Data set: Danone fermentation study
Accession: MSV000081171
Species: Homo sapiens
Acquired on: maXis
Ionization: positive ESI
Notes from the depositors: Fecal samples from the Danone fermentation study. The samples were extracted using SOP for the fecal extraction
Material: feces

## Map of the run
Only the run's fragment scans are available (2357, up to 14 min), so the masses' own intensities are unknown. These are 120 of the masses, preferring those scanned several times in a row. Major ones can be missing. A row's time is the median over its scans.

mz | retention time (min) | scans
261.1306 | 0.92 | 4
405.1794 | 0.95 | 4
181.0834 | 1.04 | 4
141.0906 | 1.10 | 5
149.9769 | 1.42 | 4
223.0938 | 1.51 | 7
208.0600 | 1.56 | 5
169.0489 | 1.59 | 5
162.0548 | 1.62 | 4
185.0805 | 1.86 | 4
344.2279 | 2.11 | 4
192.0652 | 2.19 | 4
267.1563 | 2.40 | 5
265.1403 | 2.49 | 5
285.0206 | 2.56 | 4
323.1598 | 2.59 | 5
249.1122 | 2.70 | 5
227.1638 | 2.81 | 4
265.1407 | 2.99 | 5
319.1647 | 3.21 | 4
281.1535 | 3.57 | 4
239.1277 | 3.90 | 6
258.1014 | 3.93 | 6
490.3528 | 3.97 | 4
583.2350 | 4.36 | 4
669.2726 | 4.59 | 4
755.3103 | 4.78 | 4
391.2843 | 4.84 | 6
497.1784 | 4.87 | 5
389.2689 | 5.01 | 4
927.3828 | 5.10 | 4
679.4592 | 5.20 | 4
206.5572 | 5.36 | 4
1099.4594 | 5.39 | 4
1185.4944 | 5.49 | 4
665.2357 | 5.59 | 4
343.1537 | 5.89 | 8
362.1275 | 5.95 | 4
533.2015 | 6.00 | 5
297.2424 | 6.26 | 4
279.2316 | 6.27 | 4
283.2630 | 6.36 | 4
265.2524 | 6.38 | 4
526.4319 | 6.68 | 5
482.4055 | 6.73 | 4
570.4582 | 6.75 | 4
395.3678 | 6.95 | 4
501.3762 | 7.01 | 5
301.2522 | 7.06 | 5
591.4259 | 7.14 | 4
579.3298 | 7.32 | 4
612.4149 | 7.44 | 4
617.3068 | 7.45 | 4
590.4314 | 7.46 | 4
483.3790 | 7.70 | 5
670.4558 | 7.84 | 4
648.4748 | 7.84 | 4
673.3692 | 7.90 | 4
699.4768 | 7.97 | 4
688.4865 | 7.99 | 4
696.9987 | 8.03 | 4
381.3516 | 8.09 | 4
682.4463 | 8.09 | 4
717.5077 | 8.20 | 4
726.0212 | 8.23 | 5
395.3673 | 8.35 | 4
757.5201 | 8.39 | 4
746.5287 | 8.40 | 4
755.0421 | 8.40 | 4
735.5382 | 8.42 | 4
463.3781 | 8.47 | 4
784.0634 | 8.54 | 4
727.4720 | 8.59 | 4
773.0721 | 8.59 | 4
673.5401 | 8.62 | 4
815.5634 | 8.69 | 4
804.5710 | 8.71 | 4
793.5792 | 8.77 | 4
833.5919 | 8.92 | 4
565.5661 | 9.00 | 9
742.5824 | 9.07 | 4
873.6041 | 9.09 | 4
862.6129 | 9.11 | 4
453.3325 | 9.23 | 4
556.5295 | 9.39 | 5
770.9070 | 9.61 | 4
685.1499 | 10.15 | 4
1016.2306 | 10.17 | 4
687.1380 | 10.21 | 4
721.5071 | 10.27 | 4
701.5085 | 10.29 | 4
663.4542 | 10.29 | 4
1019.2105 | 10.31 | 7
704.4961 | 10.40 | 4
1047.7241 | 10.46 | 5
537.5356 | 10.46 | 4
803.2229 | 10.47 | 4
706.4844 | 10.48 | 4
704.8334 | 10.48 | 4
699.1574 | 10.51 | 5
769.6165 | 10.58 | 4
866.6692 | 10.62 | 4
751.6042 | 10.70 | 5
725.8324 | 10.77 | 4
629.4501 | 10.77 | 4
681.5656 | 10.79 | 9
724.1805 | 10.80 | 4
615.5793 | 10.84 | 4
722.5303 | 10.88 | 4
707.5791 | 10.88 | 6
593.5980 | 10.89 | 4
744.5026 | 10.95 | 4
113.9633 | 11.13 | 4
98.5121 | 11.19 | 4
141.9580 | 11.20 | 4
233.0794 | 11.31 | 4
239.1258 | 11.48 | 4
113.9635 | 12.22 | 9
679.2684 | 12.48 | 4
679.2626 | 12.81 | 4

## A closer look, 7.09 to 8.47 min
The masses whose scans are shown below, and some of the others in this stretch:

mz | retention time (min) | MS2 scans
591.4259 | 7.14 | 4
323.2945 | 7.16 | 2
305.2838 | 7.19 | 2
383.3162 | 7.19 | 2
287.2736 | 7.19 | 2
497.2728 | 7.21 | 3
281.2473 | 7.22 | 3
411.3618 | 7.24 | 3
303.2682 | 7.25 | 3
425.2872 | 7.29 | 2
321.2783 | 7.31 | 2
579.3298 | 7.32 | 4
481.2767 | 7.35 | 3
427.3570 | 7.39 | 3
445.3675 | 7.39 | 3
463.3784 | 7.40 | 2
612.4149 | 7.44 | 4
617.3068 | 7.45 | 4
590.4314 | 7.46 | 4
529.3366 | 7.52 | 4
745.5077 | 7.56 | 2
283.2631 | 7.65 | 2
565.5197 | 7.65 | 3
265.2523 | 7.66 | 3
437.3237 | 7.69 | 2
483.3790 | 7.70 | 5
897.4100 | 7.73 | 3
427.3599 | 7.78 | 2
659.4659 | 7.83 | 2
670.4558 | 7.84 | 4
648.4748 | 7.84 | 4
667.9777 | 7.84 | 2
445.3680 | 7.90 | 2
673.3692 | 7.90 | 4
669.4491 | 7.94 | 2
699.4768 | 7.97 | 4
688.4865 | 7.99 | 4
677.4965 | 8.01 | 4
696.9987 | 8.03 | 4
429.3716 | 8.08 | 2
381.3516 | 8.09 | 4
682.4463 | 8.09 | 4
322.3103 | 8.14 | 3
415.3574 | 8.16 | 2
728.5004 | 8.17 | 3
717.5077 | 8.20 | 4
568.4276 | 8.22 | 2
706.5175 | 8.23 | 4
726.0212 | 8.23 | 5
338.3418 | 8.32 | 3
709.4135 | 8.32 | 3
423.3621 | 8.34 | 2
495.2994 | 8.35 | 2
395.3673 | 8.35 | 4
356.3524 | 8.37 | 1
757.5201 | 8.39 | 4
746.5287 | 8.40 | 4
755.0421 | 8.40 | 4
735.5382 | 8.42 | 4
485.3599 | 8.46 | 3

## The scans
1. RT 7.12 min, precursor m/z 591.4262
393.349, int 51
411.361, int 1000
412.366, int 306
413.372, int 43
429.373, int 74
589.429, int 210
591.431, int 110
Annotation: C35H59O7+; most likely C35H58O7 as [M+H]+. No structure assigned. Confidence 0.95.
Possible structures for C35H58O7 [M+H]+ (probability):
  47% CCC(CCC(C)C1CCC2C3C(=O)C=C4CC(OC5OC(CO)C(O)C(O)C5O)CCC4(C)C3CCC12C)C(C)C
  53% other
Peaks:
  m/z 429.373 C29H49O2+ (C6H10O5 lost)
  m/z 411.361 C29H47O+ (C6H12O6 lost)
  m/z 393.349 C29H45+ (C6H14O7 lost)

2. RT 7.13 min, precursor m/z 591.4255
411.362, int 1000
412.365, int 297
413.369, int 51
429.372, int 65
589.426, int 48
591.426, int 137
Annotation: C35H59O7+; most likely C35H58O7 as [M+H]+. No structure assigned. Confidence 0.95.
Possible structures for C35H58O7 [M+H]+ (probability):
  47% CCC(CCC(C)C1CCC2C3C(=O)C=C4CC(OC5OC(CO)C(O)C(O)C5O)CCC4(C)C3CCC12C)C(C)C
  53% other
Peaks:
  m/z 591.426 precursor
  m/z 429.372 C29H49O2+ (C6H10O5 lost)
  m/z 411.362 C29H47O+ (C6H12O6 lost)

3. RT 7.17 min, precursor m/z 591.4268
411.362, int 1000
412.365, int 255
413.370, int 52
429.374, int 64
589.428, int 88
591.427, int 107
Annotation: C35H59O7+; most likely C35H58O7 as [M+H]+. No structure assigned. Confidence 0.95.
Possible structures for C35H58O7 [M+H]+ (probability):
  47% CCC(CCC(C)C1CCC2C3C(=O)C=C4CC(OC5OC(CO)C(O)C(O)C5O)CCC4(C)C3CCC12C)C(C)C
  53% other
Peaks:
  m/z 591.427 precursor
  m/z 411.362 C29H47O+ (C6H12O6 lost)

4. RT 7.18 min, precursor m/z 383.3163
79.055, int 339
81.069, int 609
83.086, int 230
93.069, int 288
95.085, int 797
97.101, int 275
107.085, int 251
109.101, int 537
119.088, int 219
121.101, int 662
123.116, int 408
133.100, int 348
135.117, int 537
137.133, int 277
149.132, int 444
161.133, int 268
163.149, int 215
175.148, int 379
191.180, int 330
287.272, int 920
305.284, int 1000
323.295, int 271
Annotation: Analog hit: Avocadene 2-acetate | C=CCCCCCCCCCCCC(O)CC(CO)OC(C)=O | [M+H]+ | delta +54.0470 | +C4H6. So [M+H]+ of C23H42O4. Treat the relationship as a lead only.
Peaks:
  m/z 323.295 C21H39O2+ (C2H4O2 lost)
  m/z 305.284 C21H37O+ (C2H6O3 lost)
  m/z 287.272 C21H35+
  m/z 175.148 C13H19+
  m/z 161.133 C12H17+
  m/z 149.132 C11H17+
  m/z 137.133 C10H17+
  m/z 135.117 C10H15+
  m/z 133.100 C10H13+
  m/z 123.116 C9H15+
  m/z 121.101 C9H13+
  m/z 109.101 C8H13+
  m/z 107.085 C8H11+
  m/z 97.101 C7H13+
  m/z 95.085 C7H11+
  m/z 93.069 C7H9+
  m/z 83.086 C6H11+
  m/z 81.069 C6H9+
  m/z 79.055 C6H7+

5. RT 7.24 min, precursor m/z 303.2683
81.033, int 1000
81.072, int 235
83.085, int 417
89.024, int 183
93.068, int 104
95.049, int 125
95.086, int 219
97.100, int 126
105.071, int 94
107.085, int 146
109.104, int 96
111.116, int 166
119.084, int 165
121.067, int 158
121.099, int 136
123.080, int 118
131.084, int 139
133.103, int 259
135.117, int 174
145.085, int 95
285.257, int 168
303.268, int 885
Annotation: Ion formula C21H35O+; adduct and structure open. Confidence 0.97.
Peaks:
  m/z 303.268 precursor
  m/z 285.257 C21H33+ (H2O lost)
  m/z 135.117 C10H15+ (C11H20O lost)
  m/z 123.080 C8H11O+ (C13H24 lost)
  m/z 119.084 C9H11+ (C12H24O lost)
  m/z 111.116 C8H15+ (C13H20O lost)
  m/z 107.085 C8H11+ (C13H24O lost)
  m/z 97.100 C7H13+
  m/z 95.086 C7H11+
  m/z 95.049 C6H7O+
  m/z 83.085 C6H11+
  m/z 81.033 C5H5O+

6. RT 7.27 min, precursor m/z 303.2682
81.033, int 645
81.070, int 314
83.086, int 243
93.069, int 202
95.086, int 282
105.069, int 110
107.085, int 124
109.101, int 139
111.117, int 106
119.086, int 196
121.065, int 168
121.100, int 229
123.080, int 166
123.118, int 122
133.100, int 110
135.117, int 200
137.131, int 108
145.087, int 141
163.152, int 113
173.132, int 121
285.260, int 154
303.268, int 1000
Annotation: Ion formula C21H35O+; adduct and structure open. Confidence 1.00.
Possible structures for C21H34O [M+H]+ (probability):
  11% 2-[(8Z,11Z)-heptadeca-8,11-dienyl]furan, CCCCCC=CCC=CCCCCCCCc1ccco1
  89% other
Peaks:
  m/z 303.268 precursor
  m/z 173.132 C13H17+ (C8H18O lost)
  m/z 135.117 C10H15+ (C11H20O lost)
  m/z 133.100 C10H13+ (C11H22O lost)
  m/z 123.080 C8H11O+ (C13H24 lost)
  m/z 121.100 C9H13+ (C12H22O lost)
  m/z 121.065 C8H9O+ (C13H26 lost)
  m/z 119.086 C9H11+ (C12H24O lost)
  m/z 111.117 C8H15+ (C13H20O lost)
  m/z 109.101 C8H13+ (C13H22O lost)
  m/z 107.085 C8H11+ (C13H24O lost)
  m/z 105.069 C8H9+ (C13H26O lost)
  m/z 95.086 C7H11+
  m/z 93.069 C7H9+
  m/z 83.086 C6H11+
  m/z 81.070 C6H9+
  m/z 81.033 C5H5O+

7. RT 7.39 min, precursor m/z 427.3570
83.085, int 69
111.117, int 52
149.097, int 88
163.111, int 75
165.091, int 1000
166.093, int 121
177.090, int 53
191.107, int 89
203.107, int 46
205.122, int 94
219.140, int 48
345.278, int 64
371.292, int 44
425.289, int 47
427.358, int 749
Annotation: Ion formula C29H47O2+; adduct and structure open. Confidence 0.94. Class: Prenol lipids.
Peaks:
  m/z 427.358 precursor
  m/z 371.292 C25H39O2+ (C4H8 lost)
  m/z 345.278 C23H37O2+ (C6H10 lost)
  m/z 205.122 C13H17O2+
  m/z 191.107 C12H15O2+
  m/z 177.090 C11H13O2+
  m/z 165.091 C10H13O2+
  m/z 163.111 C11H15O+
  m/z 111.117 C8H15+
  m/z 83.085 C6H11+

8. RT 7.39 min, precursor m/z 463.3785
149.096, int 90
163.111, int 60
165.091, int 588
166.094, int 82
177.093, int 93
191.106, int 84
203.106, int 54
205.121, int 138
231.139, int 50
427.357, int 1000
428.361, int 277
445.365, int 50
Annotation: [M+H]+ of C29H50O4; a weak lead is Cc1c(C)c2c(c(C)c1O)CCC(C)(CCCC(C)CCCC(C)(O)CCCC(C)(C)O)O2 or something close to it. Confidence 0.51. Class: Prenol lipids.
Possible structures for C29H50O4 [M+H]+ (probability):
  37% Cc1c(C)c2c(c(C)c1O)CCC(C)(CCCC(C)CCCC(C)(O)CCCC(C)(C)O)O2
  10% CC1=C(C)C(=O)C(CCC(C)(O)CCCC(C)CCCC(C)CCCC(C)(C)O)=C(C)C1=O
  9% Cc1c(C)c2c(c(C)c1O)CCC(C)(CCCC(C)CC(O)CC(C)CCCC(C)(C)O)O2
  4% Cc1c(C)c2c(c(C)c1O)CC(O)C(C)(CCCC(C)CCCC(C)CCCC(C)CO)O2 (in silico)
  40% other
Peaks:
  m/z 445.365 C29H49O3+ (H2O lost)
  m/z 427.357 C29H47O2+ (2 H2O lost)
  m/z 205.121 C13H17O2+
  m/z 203.106 C13H15O2+
  m/z 191.106 C12H15O2+
  m/z 165.091 C10H13O2+
  m/z 163.111 C11H15O+
  m/z 149.096 C10H13O+

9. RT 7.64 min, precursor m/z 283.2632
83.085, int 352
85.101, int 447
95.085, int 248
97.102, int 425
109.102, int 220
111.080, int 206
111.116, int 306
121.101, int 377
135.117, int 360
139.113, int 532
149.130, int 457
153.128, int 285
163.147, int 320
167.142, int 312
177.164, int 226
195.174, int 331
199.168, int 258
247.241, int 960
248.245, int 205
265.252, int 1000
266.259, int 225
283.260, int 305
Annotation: Ion formula C18H35O2+; adduct and structure open. Confidence 1.00.
Peaks:
  m/z 283.260 precursor
  m/z 265.252 C18H33O+ (H2O lost)
  m/z 247.241 C18H31+ (2 H2O lost)
  m/z 199.168 C12H23O2+ (C6H12 lost)
  m/z 195.174 C13H23O+ (C5H12O lost)
  m/z 167.142 C11H19O+ (C7H16O lost)
  m/z 153.128 C10H17O+ (C8H18O lost)
  m/z 135.117 C10H15+
  m/z 121.101 C9H13+
  m/z 111.116 C8H15+ (C10H20O2 lost)
  m/z 111.080 C7H11O+ (C11H24O lost)
  m/z 95.085 C7H11+ (C11H24O2 lost)
  m/z 85.101 C6H13+ (C12H22O2 lost)
  m/z 83.085 C6H11+

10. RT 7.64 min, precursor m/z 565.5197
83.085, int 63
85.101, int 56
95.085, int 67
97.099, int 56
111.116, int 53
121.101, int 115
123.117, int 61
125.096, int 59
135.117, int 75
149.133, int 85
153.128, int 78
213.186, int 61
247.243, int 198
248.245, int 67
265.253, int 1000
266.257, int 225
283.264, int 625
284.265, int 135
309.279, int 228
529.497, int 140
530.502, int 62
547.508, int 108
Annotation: Ion formula C36H69O4+; adduct and structure open. Confidence 1.00.
Peaks:
  m/z 547.508 C36H67O3+ (H2O lost)
  m/z 529.497 C36H65O2+ (2 H2O lost)
  m/z 309.279 C20H37O2+
  m/z 265.253 C18H33O+
  m/z 247.243 C18H31+
  m/z 149.133 C11H17+
  m/z 135.117 C10H15+
  m/z 125.096 C8H13O+
  m/z 123.117 C9H15+
  m/z 121.101 C9H13+
  m/z 111.116 C8H15+
  m/z 95.085 C7H11+
  m/z 85.101 C6H13+
  m/z 83.085 C6H11+

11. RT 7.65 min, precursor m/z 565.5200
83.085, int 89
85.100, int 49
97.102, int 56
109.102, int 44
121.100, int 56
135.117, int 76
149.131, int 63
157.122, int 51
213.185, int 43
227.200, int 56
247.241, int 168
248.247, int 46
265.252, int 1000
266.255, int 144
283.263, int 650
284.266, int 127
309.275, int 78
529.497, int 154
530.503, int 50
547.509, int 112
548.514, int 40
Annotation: Ion formula C36H69O4+; adduct and structure open. Confidence 1.00.
Peaks:
  m/z 547.509 C36H67O3+ (H2O lost)
  m/z 529.497 C36H65O2+ (2 H2O lost)
  m/z 283.263 C18H35O2+
  m/z 265.252 C18H33O+
  m/z 247.241 C18H31+
  m/z 227.200 C14H27O2+
  m/z 213.185 C13H25O2+
  m/z 157.122 C9H17O2+
  m/z 149.131 C11H17+
  m/z 135.117 C10H15+
  m/z 121.100 C9H13+
  m/z 97.102 C7H13+
  m/z 85.100 C6H13+
  m/z 83.085 C6H11+

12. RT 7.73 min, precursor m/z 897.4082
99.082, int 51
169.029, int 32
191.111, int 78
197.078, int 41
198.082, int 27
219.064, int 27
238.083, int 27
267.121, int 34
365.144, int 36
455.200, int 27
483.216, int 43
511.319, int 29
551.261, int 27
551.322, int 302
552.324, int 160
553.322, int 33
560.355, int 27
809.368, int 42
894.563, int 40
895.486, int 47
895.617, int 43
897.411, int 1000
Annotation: Ion formula probably C42H66NaO19+. Confidence 0.59.
Peaks:
  m/z 897.411 precursor
  m/z 553.322 C26H49O12+
  m/z 552.324 C28H49NaO9+•
  m/z 551.322 C30H47O9+
  m/z 551.261 C30H40NaO8+
  m/z 483.216 C31H31O5+
  m/z 455.200 C33H27O2+
  m/z 365.144 C15H25O10+
  m/z 267.121 C14H19O5+
  m/z 219.064 C12H11O4+
  m/z 197.078 C8H14NaO4+

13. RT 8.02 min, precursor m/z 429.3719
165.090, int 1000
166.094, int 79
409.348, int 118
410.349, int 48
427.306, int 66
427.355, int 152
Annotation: Ion formula C29H49O2+; adduct and structure open. Confidence 0.95.
Peaks:
  m/z 165.090 C10H13O2+

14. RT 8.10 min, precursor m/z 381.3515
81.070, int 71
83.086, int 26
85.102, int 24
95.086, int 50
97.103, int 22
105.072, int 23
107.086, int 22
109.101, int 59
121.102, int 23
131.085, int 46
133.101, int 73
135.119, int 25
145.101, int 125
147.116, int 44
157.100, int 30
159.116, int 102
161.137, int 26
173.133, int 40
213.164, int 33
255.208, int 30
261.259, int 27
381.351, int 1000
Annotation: Ion formula C28H45+; adduct and structure open. Confidence 0.97. Class: Steroids and steroid derivatives.
Peaks:
  m/z 381.351 precursor
  m/z 213.164 C16H21+ (C12H24 lost)
  m/z 159.116 C12H15+
  m/z 157.100 C12H13+
  m/z 147.116 C11H15+
  m/z 145.101 C11H13+
  m/z 133.101 C10H13+
  m/z 131.085 C10H11+
  m/z 109.101 C8H13+
  m/z 107.086 C8H11+
  m/z 95.086 C7H11+
  m/z 85.102 C6H13+
  m/z 83.086 C6H11+
  m/z 81.070 C6H9+

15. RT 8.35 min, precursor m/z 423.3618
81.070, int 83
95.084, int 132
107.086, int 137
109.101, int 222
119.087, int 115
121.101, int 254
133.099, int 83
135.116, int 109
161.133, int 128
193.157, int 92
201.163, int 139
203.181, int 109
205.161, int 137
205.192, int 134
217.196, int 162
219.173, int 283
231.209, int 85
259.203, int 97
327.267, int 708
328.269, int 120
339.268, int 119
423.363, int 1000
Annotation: C30H47O+; most likely C30H46O as [M+H]+. No structure assigned. Confidence 0.82.
Peaks:
  m/z 423.363 precursor
  m/z 339.268 C24H35O+ (C6H12 lost)
  m/z 327.267 C23H35O+ (C7H12 lost)
  m/z 219.173 C15H23O+
  m/z 201.163 C15H21+
  m/z 193.157 C13H21O+
  m/z 161.133 C12H17+
  m/z 135.116 C10H15+
  m/z 121.101 C9H13+
  m/z 109.101 C8H13+
  m/z 107.086 C8H11+
  m/z 95.084 C7H11+
  m/z 81.070 C6H9+

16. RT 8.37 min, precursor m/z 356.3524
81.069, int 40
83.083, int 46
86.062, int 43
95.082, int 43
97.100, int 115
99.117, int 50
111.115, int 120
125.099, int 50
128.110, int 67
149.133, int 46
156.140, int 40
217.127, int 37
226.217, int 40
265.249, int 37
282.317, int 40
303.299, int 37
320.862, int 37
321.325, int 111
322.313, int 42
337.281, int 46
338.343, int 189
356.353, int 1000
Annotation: Ion formula C22H46NO2+; adduct and structure open.

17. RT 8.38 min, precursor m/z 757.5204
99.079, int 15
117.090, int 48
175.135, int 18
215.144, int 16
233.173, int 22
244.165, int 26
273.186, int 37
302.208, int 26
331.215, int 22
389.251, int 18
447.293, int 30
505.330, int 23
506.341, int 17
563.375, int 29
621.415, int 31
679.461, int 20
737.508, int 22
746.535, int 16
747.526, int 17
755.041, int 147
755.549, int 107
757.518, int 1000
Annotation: Ion formula probably C41H75NO9P+. What was isolated is the M+1 isotope of that ion.

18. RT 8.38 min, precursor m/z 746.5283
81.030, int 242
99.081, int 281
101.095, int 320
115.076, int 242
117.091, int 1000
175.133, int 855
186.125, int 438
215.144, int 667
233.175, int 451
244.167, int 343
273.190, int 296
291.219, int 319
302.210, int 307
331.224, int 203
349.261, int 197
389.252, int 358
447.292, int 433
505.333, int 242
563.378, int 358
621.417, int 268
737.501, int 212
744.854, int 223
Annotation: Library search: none. No confident formula. Low-mass fragments fit 117.091 C6H13O2+, 115.076 C6H11O2+.

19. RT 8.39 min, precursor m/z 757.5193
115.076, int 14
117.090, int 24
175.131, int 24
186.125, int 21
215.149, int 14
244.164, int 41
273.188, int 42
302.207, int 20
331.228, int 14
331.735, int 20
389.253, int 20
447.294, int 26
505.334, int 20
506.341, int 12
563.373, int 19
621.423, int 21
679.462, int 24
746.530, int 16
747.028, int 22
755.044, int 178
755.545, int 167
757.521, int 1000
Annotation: Ion formula probably C41H75NO9P+. What was isolated is the M+1 isotope of that ion.

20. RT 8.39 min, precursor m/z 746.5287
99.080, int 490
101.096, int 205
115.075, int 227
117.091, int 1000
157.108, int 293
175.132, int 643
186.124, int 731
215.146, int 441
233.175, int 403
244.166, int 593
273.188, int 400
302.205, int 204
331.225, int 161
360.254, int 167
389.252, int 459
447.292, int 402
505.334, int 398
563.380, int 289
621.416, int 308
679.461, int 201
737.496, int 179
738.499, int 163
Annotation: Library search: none. No confident formula. Low-mass fragments fit 157.108 C6H13N4O+, 101.096 C6H13O+, 99.080 C6H11O+.

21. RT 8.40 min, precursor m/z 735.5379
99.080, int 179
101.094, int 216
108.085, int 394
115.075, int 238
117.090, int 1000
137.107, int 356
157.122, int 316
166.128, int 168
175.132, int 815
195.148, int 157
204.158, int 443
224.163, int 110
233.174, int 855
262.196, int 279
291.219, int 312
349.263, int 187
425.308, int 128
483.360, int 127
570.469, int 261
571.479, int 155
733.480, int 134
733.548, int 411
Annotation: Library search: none. No confident formula. Low-mass fragments fit 157.122 C9H17O2+, 137.107 C8H13N2+.

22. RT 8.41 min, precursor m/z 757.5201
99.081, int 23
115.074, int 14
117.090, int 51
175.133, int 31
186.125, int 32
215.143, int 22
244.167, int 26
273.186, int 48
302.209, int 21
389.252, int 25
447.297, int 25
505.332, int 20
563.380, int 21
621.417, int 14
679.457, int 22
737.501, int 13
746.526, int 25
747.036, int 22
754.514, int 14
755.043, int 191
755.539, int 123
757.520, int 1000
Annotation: Ion formula probably C41H75NO9P+. What was isolated is the M+1 isotope of that ion.

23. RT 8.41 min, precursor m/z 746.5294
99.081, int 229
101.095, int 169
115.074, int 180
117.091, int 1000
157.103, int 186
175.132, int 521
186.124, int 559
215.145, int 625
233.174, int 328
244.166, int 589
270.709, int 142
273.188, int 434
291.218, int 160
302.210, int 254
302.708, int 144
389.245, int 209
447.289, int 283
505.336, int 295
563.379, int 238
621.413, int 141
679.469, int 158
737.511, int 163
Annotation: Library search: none. No confident formula. Low-mass fragments fit 117.091 C6H13O2+, 99.081 C6H11O+.

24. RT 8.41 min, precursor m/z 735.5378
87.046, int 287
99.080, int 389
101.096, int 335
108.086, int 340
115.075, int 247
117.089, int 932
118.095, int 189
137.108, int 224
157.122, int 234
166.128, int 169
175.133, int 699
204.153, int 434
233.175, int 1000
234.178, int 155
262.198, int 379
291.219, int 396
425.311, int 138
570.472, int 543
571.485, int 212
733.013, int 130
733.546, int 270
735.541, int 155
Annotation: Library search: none. No confident formula. Low-mass fragments fit 115.075 C6H11O2+, 101.096 C6H13O+, 99.080 C6H11O+.

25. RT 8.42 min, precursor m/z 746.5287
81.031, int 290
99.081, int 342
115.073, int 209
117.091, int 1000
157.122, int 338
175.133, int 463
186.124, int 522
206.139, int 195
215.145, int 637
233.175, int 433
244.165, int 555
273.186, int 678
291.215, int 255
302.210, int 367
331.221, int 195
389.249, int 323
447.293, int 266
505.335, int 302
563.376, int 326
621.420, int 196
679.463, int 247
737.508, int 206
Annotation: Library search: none. No confident formula. Low-mass fragments fit 157.122 C9H17O2+.

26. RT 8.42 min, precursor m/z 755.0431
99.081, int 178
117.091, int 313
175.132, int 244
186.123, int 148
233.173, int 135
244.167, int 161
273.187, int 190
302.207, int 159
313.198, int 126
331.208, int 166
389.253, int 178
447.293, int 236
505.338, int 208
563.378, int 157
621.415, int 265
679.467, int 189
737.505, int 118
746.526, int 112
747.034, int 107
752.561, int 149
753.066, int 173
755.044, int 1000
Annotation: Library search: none. No confident formula. Low-mass fragments fit 117.091 C6H13O2+, 99.081 C6H11O+.

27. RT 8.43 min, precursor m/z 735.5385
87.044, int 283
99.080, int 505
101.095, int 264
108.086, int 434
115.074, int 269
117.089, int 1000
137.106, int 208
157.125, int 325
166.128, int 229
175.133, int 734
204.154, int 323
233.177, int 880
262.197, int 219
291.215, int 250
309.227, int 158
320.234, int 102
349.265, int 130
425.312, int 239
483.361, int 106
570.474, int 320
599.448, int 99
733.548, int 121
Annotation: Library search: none. No confident formula. Low-mass fragments fit 137.106 C8H13N2+, 99.080 C6H11O+, 87.044 C4H7O2+.

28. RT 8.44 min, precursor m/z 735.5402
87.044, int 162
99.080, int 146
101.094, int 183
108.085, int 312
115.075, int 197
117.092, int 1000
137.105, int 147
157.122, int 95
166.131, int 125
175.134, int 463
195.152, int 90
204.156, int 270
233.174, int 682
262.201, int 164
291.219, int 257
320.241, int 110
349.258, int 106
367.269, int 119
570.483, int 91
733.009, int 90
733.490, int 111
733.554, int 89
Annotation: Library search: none. No confident formula. Low-mass fragments fit 157.122 C9H17O2+, 99.080 C6H11O+, 87.044 C4H7O2+.

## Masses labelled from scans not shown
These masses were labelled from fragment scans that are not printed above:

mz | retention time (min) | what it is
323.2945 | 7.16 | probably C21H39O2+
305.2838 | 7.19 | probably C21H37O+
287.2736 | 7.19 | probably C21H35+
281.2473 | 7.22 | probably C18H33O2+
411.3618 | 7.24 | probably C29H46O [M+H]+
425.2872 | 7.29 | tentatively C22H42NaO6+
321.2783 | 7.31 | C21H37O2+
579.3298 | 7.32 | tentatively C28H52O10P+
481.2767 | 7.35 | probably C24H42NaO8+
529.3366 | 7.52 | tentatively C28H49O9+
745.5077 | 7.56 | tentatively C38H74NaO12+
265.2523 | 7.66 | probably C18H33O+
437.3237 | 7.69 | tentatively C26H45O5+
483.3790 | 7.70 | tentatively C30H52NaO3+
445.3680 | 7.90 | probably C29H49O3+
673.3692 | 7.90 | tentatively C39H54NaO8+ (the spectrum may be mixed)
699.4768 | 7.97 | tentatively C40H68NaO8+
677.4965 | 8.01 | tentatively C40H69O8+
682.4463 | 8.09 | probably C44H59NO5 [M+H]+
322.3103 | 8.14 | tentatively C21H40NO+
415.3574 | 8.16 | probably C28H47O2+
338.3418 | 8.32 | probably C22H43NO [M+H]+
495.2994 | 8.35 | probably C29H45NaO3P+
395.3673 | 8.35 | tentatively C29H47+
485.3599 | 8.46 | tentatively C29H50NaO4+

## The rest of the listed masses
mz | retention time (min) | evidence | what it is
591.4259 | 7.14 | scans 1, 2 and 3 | probably C35H58O7 [M+H]+
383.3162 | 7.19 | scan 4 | probably C23H42O4 [M+H]+
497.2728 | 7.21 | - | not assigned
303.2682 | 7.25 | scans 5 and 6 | C21H35O+
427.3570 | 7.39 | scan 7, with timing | probably [M+H-2H2O]+ of the molecule that gives 463.3784 (C29H50O4)
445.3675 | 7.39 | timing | probably [M+H-H2O]+ of the molecule that gives 463.3784 (C29H50O4)
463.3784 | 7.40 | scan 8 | tentatively Cc1c(C)c2c(c(C)c1O)CCC(C)(CCCC(C)CCCC(C)(O)CCCC(C)(C)O)O2 or an isomer, C29H50O4 [M+H]+
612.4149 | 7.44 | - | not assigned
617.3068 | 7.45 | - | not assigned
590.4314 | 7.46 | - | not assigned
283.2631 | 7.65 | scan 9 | C18H35O2+
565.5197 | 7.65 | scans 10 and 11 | C36H69O4+
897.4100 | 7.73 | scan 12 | tentatively C42H66NaO19+
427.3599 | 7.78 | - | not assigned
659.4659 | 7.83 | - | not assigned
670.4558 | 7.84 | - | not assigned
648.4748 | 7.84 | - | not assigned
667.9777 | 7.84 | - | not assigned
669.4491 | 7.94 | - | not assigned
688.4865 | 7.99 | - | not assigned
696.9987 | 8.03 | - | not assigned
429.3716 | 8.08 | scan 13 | C29H49O2+
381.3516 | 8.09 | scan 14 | C28H45+
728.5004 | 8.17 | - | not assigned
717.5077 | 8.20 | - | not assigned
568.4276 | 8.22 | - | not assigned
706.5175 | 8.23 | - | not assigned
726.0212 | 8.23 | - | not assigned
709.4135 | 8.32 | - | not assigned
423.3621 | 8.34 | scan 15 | probably C30H46O [M+H]+
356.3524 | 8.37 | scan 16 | probably C22H46NO2+
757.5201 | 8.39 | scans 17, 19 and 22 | perhaps an isotope peak of C41H75NO9P+
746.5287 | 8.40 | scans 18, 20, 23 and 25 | not assigned
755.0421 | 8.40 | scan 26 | not assigned
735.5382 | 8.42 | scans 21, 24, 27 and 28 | not assigned

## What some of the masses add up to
- At 7.40 min, 3 masses probably come from one molecule, tentatively Cc1c(C)c2c(c(C)c1O)CCC(C)(CCCC(C)CCCC(C)(O)CCCC(C)(C)O)O2 or an isomer (C29H50O4): 463.3784 [M+H]+, 445.3675 [M+H-H2O]+ and 427.3570 [M+H-2H2O]+.